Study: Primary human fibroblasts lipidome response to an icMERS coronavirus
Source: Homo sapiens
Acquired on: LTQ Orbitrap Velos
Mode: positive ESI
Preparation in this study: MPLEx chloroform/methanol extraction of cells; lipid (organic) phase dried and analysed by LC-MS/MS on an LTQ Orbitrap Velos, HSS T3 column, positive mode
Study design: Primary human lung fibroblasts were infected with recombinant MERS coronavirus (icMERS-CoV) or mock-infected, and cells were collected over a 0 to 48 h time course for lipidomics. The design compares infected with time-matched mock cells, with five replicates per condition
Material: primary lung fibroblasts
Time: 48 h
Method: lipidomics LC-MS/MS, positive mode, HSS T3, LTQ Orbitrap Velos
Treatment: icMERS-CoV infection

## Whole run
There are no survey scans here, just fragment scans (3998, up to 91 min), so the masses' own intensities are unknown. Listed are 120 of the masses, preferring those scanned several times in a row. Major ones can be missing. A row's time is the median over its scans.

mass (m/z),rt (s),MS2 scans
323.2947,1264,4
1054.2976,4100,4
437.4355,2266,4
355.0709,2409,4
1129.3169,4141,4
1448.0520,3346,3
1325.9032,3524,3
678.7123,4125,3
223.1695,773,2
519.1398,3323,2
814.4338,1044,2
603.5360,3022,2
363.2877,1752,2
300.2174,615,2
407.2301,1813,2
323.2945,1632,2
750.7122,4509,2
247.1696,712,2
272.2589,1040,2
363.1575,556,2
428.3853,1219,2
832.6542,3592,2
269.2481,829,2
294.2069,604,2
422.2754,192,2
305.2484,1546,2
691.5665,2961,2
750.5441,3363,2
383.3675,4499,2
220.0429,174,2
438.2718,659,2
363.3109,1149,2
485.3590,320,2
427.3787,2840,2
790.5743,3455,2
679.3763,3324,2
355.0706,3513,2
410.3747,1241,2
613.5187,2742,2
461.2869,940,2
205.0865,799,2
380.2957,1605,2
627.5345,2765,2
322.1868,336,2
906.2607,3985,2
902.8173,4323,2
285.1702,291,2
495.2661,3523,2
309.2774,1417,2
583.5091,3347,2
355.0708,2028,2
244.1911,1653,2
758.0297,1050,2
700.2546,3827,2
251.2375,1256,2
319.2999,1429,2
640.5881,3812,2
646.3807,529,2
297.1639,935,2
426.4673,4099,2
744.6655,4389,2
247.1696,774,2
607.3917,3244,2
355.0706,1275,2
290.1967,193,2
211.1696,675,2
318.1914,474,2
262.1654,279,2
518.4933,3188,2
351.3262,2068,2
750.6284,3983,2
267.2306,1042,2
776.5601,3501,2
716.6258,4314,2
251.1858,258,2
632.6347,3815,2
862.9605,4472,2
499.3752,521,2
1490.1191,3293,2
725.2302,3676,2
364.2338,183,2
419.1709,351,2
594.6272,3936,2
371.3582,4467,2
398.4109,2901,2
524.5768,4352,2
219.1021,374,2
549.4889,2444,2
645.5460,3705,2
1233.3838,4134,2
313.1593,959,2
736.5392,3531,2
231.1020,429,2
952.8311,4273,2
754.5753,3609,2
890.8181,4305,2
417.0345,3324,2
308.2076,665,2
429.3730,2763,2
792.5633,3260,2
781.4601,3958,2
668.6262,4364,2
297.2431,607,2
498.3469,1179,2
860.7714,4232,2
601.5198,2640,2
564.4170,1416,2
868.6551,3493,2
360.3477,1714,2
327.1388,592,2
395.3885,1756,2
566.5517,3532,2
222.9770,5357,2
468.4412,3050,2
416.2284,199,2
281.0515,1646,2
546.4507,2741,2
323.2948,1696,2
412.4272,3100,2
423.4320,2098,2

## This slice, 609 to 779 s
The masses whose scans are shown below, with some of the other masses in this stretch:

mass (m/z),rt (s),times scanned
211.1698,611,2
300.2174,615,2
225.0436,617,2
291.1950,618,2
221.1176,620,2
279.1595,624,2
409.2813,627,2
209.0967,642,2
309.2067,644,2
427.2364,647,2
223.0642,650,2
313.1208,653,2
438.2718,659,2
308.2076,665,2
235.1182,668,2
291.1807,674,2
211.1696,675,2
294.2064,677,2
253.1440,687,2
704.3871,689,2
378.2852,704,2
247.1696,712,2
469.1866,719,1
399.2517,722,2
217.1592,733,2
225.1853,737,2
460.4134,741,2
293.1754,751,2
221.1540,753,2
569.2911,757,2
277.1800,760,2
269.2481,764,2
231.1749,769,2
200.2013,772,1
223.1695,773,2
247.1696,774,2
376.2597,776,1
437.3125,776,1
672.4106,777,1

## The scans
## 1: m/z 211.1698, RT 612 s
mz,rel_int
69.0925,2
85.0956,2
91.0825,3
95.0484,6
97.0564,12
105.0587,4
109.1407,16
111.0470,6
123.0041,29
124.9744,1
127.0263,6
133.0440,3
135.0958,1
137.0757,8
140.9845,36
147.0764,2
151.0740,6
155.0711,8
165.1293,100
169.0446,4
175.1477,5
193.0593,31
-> Ion formula C13H23O2+; adduct and structure open. A better scan would help confirm this. Some main peaks are unassigned, so the spectrum may be mixed.

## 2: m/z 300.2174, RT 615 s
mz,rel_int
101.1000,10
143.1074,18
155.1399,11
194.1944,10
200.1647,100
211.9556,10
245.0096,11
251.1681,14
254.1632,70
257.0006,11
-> C16H30NO4+; most likely C16H29NO4 as [M+H]+. No structure assigned.

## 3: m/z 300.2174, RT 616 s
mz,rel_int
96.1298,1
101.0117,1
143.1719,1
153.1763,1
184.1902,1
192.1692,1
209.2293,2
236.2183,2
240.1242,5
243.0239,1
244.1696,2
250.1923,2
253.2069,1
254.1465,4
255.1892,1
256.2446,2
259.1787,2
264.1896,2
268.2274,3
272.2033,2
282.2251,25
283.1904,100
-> Ion formula C16H30NO4+; adduct and structure open.
Assigned peaks:
  283.1904 C16H27O4+ (loss of NH3)

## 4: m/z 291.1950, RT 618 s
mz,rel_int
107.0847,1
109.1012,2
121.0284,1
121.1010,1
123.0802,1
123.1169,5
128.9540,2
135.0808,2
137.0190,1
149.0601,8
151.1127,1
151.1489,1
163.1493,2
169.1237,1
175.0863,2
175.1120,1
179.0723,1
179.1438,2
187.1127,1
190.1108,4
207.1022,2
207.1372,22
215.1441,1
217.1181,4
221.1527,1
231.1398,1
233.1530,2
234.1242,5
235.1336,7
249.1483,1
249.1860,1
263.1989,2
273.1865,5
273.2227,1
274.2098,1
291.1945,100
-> Mass differences fit C4H8 to 235.1336. Small ions: 151.1489 C11H19+, 135.0808 C9H11O+, 123.1169 C9H15+, 121.1010 C9H13+, 109.1012 C8H13+.

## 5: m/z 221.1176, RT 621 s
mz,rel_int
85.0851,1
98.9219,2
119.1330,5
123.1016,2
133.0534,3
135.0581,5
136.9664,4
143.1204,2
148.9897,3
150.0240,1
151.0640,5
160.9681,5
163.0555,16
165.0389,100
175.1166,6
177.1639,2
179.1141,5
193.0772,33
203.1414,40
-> Ion formula C13H17O3+; adduct and structure open. A better scan would help confirm this. Some main peaks are unassigned, so the spectrum may be mixed.

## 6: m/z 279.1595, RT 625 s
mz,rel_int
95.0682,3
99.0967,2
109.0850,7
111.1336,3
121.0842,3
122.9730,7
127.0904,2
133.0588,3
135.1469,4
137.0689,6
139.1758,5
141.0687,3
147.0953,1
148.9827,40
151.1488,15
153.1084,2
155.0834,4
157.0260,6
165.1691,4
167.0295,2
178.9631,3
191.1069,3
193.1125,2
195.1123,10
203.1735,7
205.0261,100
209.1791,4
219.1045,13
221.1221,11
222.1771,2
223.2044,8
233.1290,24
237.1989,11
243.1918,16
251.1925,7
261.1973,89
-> Best ion formula, uncertain: C16H23O4+. Some main peaks are unassigned, so the spectrum may be mixed.

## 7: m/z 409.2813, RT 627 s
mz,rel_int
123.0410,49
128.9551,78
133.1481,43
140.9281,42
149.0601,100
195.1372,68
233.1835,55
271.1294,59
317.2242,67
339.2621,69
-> Best ion formula, uncertain: C21H37N4O4+. This ion alone may not settle the call.

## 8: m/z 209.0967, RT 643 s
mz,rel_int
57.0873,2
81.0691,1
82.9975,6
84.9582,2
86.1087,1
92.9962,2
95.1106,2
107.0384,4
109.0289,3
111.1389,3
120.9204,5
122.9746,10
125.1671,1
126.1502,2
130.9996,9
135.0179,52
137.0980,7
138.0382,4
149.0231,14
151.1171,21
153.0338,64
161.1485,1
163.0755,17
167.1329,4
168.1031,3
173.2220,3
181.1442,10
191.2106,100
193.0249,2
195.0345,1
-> Ion formula C15H13O+; adduct and structure open. A better scan would help confirm this. Some main peaks are unassigned, so the spectrum may be mixed.

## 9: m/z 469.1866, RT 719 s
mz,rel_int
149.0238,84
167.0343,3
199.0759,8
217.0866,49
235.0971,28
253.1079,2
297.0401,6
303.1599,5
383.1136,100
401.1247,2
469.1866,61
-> Best ion formula, uncertain: C26H29O8+.
Assigned peaks:
  469.1866 C26H29O8+ precursor
  383.1136 C21H19O7+ (loss of C5H10O)
  303.1599 C18H23O4+
  297.0401 C16H9O6+
  235.0971 C13H15O4+
  217.0866 C13H13O3+
  199.0759 C13H11O2+
  149.0238 C8H5O3+

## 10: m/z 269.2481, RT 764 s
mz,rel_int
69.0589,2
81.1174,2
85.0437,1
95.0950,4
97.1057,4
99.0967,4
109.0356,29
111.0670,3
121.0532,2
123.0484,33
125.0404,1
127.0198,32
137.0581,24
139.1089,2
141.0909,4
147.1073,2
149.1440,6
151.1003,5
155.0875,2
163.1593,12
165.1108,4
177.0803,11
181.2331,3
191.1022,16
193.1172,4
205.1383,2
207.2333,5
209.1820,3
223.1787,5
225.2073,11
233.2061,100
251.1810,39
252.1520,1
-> Ion formula C17H33O2+; adduct and structure open. A better scan would help confirm this. Some main peaks are unassigned, so the spectrum may be mixed.

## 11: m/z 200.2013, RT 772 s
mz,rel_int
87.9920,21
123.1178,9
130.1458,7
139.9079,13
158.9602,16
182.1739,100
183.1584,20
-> Best ion formula, uncertain: C12H26NO+. Some main peaks are unassigned, so the spectrum may be mixed.

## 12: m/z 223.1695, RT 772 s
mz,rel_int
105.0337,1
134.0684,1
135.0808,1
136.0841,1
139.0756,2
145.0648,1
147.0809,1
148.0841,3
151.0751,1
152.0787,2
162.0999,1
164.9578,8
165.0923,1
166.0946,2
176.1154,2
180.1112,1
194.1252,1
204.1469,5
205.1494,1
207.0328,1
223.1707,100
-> Best ion formula, uncertain: C14H23O2+. A better scan would help confirm this.

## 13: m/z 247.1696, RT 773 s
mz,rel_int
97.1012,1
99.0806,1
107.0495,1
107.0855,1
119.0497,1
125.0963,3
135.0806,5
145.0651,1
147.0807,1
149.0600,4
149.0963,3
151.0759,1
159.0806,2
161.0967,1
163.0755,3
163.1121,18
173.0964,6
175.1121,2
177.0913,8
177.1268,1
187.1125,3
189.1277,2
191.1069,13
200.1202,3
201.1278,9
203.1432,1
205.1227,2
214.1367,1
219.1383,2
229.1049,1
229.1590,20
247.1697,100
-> C16H23O2+; most likely C16H22O2 as [M+H]+. No structure assigned.
Assigned peaks:
  247.1697 C16H23O2+ precursor
  229.1590 C16H21O+ (loss of H2O)
  219.1383 C14H19O2+ (loss of C2H4)
  205.1227 C13H17O2+ (loss of C3H6)
  203.1432 C14H19O+ (loss of C2H4O)
  201.1278 C14H17O+ (loss of C2H6O)
  200.1202 C14H16O+•
  191.1069 C12H15O2+ (loss of C4H8)
  189.1277 C13H17O+ (loss of C3H6O)
  187.1125 C13H15O+ (loss of C3H8O)
  177.1268 C12H17O+ (loss of C4H6O)
  177.0913 C11H13O2+ (loss of C5H10)
  175.1121 C12H15O+ (loss of C4H8O)
  173.0964 C12H13O+ (loss of C4H10O)
  163.1121 C11H15O+ (loss of C5H8O)
  163.0755 C10H11O2+ (loss of C6H12)
  161.0967 C11H13O+ (loss of C5H10O)
  159.0806 C11H11O+ (loss of C5H12O)
  149.0963 C10H13O+ (loss of C6H10O)
  149.0600 C9H9O2+ (loss of C7H14)
  147.0807 C10H11O+
  135.0806 C9H11O+
  125.0963 C8H13O+
  107.0855 C8H11+
  107.0495 C7H7O+

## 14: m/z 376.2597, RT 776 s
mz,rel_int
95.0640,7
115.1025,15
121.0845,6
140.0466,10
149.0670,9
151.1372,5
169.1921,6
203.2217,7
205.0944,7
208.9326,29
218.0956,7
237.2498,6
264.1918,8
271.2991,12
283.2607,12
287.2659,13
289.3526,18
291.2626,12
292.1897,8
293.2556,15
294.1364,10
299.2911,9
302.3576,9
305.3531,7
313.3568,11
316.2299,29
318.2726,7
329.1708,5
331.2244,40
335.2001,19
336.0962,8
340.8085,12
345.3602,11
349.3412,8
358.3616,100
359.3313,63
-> Ion formula C21H34N3O3+; adduct and structure open. A better scan would help confirm this.

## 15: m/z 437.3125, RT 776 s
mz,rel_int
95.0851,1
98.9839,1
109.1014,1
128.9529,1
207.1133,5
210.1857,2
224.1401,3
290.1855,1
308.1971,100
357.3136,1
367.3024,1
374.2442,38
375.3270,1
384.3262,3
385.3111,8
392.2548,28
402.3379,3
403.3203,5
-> Best ion formula, uncertain: C23H41N4O4+.
Assigned peaks:
  392.2548 C21H34N3O4+ (loss of C2H7N)
  374.2442 C21H32N3O3+
  308.1971 C16H26N3O3+
  207.1133 C11H15N2O2+

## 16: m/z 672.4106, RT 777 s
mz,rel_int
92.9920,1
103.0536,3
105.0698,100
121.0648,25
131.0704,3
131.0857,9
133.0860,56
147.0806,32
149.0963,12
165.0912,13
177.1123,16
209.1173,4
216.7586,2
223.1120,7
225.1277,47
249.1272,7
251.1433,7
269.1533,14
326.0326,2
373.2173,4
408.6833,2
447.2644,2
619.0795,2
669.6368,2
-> C38H58NO9+; most likely C38H54O9 as [M+NH4]+. No structure assigned.
Assigned peaks:
  269.1533 C18H21O2+
  251.1433 C18H19O+
  249.1272 C18H17O+
  225.1277 C16H17O+
  223.1120 C16H15O+
  165.0912 C10H13O2+
  149.0963 C10H13O+
  147.0806 C10H11O+
  131.0857 C10H11+
  121.0648 C8H9O+
  105.0698 C8H9+
Ranked candidates for C38H54O9 [M+NH4]+:
  CC(OCCOCCOCCOCCOCCOCCOCCOCCOc1ccc(C(C)c2ccccc2)cc1)c1ccccc1 (in silico), p=0.15
  none of these, p=0.85

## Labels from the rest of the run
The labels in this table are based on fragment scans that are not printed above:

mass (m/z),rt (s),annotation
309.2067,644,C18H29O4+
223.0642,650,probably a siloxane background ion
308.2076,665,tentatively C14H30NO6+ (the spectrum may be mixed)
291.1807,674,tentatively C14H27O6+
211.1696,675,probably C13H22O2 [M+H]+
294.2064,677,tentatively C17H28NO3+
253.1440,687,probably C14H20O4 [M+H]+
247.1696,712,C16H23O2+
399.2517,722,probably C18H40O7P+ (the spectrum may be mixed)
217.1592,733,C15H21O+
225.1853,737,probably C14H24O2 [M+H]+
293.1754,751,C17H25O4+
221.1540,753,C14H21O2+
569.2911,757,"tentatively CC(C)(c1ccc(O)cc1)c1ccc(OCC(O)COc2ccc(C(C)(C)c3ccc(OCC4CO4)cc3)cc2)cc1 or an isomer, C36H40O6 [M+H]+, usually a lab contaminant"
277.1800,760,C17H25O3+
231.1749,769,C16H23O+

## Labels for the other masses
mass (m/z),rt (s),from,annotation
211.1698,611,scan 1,probably C13H23O2+ (the spectrum may be mixed)
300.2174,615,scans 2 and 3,probably C16H29NO4 [M+H]+
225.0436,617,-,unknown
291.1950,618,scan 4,unknown
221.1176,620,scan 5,probably C13H17O3+ (the spectrum may be mixed)
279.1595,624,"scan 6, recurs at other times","tentatively C16H23O4+ (the spectrum may be mixed) (perhaps background, or a peak's tail)"
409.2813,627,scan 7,tentatively C21H37N4O4+
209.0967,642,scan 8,probably C15H13O+ (the spectrum may be mixed)
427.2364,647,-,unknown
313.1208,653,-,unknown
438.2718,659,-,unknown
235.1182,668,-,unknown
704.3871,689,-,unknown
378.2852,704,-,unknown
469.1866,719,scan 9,tentatively C26H29O8+
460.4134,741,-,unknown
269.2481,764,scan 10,probably C17H33O2+ (the spectrum may be mixed)
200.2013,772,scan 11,tentatively C12H26NO+ (the spectrum may be mixed)
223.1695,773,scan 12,tentatively C14H23O2+
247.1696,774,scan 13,probably C16H22O2 [M+H]+
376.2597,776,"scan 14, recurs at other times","probably C21H34N3O3+ (perhaps background, or a peak's tail)"
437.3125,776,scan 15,tentatively C23H41N4O4+
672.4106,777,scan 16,probably C38H54O9 [M+NH4]+